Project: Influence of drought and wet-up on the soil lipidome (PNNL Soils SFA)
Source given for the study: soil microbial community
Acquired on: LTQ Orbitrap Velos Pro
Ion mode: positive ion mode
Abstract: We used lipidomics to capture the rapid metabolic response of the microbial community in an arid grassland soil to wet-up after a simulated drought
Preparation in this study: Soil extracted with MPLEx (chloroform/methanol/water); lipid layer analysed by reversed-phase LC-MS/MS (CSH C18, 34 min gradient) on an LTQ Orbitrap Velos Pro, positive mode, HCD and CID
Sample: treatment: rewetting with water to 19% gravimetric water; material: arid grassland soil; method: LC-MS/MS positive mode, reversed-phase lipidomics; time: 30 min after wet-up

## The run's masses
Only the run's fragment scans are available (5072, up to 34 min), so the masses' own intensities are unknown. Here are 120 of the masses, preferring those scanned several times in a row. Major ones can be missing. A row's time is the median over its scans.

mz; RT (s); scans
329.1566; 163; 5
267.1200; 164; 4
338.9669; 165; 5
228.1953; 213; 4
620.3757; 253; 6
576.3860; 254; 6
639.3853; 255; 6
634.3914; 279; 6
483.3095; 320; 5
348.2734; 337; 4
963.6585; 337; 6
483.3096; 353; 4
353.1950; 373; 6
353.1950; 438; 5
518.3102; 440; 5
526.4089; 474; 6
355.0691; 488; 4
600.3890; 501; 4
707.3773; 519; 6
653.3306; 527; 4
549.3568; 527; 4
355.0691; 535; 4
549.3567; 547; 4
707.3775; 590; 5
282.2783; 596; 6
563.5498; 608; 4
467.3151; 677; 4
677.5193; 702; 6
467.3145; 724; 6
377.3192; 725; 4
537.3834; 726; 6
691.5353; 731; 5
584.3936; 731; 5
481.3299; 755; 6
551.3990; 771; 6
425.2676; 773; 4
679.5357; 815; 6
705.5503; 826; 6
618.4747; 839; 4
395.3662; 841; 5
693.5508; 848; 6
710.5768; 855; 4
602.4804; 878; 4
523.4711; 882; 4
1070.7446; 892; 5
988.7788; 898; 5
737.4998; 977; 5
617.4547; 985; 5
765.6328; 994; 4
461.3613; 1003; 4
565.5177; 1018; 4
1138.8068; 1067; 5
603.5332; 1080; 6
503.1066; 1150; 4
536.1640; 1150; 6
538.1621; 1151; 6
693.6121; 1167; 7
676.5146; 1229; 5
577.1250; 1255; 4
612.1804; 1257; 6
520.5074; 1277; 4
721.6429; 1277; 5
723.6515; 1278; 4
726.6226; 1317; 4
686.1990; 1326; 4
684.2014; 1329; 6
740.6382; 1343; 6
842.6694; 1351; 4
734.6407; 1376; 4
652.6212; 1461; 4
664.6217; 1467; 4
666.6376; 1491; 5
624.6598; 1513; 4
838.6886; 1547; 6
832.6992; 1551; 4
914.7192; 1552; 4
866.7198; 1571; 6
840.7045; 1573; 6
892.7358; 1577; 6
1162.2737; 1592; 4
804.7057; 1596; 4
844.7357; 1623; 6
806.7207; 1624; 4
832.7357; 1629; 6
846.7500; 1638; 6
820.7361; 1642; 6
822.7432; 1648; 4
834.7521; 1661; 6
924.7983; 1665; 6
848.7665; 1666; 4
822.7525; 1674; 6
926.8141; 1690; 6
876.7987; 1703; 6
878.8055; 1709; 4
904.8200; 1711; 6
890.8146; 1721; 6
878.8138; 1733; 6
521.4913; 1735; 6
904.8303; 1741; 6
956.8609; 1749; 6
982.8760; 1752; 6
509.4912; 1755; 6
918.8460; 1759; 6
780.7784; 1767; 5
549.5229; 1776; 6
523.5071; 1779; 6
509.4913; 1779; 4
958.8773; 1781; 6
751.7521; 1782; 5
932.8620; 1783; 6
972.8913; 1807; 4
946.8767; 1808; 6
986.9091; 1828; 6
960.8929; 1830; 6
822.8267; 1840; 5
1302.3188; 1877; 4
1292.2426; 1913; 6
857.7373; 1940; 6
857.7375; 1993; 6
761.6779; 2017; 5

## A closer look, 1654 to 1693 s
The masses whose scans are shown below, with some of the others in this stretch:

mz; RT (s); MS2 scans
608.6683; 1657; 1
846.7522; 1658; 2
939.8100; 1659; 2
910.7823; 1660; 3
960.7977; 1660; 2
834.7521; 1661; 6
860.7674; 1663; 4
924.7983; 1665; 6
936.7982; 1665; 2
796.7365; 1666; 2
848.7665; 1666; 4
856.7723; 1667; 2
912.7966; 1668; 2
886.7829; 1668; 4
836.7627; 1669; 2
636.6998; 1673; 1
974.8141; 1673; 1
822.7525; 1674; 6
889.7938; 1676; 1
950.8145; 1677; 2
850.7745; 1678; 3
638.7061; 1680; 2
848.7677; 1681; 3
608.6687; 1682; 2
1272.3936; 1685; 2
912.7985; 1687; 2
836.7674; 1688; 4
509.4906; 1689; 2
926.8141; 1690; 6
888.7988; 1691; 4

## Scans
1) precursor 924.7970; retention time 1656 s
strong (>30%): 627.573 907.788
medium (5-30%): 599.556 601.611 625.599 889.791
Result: The ion is C59H106NO6+. A better scan would help confirm this. Much of the strong signal is not assigned to this ion.

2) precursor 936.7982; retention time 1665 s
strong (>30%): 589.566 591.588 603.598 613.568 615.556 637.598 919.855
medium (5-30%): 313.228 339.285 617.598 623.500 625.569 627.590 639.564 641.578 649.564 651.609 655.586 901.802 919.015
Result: Tentative composition C60H106NO6+. (p = 0.87).
Peak formulas, by exact mass: m/z 655.586 C40H79O6+; m/z 649.564 C40H75NO5+•; m/z 627.590 C39H79O5+; m/z 623.500 C41H67O4+; m/z 617.598 C45H77+; m/z 615.556 C37H75O6+; m/z 613.568 C45H73+; m/z 591.588 C43H75+; m/z 589.566 C43H73+

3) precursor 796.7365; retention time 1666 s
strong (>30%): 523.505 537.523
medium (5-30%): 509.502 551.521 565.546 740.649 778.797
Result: Tentative composition C49H98NO6+.
Peak formulas, by exact mass: m/z 537.523 C35H69O3+; m/z 523.505 C34H67O3+

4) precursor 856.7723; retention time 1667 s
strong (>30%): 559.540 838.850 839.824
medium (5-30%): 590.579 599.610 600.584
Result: Tentative composition C55H102NO5+. A better scan would help confirm this.

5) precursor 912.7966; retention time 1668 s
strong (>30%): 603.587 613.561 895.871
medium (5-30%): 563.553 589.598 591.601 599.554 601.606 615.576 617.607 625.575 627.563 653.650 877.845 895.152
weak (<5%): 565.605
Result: Tentative composition C58H106NO6+. (p = 0.77). Class: Glycerolipids.
Peak formulas, by exact mass: m/z 625.575 C39H77O5+; m/z 603.587 C44H75+; m/z 563.553 C41H71+

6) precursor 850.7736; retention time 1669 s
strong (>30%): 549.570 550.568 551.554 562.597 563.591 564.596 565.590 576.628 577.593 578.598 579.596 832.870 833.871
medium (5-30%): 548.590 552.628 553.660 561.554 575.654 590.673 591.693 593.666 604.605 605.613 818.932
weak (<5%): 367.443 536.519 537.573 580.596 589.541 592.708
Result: Tentative composition C53H102NO6+. What was isolated is the M+2 isotope of that ion.

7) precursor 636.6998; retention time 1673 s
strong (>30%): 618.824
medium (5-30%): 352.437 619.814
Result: Likely inorganic or metal-containing ion. A better scan would help confirm this. (p = 0.78)

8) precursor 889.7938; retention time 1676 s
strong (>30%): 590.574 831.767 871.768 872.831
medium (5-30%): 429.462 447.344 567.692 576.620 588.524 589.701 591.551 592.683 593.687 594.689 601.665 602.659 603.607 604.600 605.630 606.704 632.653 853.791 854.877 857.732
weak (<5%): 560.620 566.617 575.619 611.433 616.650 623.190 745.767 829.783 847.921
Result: Tentative composition C55H105N2O6+. Another ion of the same compound would help confirm this.

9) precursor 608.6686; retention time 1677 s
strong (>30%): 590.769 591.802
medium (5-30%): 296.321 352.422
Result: Tentative composition C41H86NO+.

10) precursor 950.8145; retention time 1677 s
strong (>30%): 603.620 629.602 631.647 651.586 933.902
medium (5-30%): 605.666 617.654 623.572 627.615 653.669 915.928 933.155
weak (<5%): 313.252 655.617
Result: Tentative composition C61H108NO6+.

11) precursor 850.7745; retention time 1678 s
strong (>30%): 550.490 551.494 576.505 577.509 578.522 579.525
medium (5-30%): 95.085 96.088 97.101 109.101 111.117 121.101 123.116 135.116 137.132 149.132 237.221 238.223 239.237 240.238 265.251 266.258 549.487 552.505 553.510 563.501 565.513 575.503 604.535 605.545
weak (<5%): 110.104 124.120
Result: The ion is C53H102NO6+. What was isolated is the M+2 isotope of that ion.

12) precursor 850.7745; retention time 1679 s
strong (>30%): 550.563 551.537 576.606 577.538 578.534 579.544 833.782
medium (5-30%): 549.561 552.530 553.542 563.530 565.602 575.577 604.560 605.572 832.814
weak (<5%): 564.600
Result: The ion is C53H102NO6+. What was isolated is the M+2 isotope of that ion.

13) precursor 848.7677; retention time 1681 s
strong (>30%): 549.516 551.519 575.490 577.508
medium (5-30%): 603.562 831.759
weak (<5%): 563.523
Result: Tentative composition C53H102NO6+.

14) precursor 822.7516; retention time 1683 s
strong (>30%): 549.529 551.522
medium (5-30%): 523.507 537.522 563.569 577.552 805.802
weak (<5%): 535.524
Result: Tentative composition C51H100NO6+. A better scan would help confirm this.

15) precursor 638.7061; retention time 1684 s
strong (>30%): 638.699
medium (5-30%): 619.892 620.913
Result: Likely inorganic or metal-containing ion. A better scan would help confirm this. (p = 0.78)

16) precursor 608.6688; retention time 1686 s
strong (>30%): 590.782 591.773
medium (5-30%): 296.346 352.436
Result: Likely inorganic or metal-containing ion. (p = 0.80)

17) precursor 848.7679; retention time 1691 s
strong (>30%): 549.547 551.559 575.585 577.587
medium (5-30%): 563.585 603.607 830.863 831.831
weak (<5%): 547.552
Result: Tentative composition C53H102NO6+.

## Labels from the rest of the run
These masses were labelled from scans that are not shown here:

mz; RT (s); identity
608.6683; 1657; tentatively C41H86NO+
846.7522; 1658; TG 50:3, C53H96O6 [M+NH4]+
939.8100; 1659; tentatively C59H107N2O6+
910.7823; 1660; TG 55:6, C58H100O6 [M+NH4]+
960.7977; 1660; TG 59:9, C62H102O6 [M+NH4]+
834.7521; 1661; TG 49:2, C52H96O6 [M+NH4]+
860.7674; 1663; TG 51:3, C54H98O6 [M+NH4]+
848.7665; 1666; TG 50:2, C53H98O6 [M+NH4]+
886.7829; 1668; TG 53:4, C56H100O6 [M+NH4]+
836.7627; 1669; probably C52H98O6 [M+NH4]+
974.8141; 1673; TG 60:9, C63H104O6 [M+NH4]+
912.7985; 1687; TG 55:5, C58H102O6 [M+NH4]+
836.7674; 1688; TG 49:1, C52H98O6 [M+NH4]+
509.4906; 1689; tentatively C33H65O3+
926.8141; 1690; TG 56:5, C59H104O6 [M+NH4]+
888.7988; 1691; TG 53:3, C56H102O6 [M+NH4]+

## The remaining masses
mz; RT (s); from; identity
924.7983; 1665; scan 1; probably C59H106NO6+ (the spectrum may be mixed)
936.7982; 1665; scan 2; tentatively C60H106NO6+
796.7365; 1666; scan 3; tentatively C49H98NO6+
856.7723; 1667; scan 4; tentatively C55H102NO5+
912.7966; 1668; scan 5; tentatively C58H106NO6+
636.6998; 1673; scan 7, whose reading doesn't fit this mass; unknown
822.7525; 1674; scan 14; tentatively C51H100NO6+
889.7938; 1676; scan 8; tentatively C55H105N2O6+
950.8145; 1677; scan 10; tentatively C61H108NO6+
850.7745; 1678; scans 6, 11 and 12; perhaps an isotope peak of C53H102NO6+
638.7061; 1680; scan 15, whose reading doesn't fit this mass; unknown
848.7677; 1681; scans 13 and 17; tentatively C53H102NO6+
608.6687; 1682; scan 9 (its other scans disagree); tentatively C41H86NO+
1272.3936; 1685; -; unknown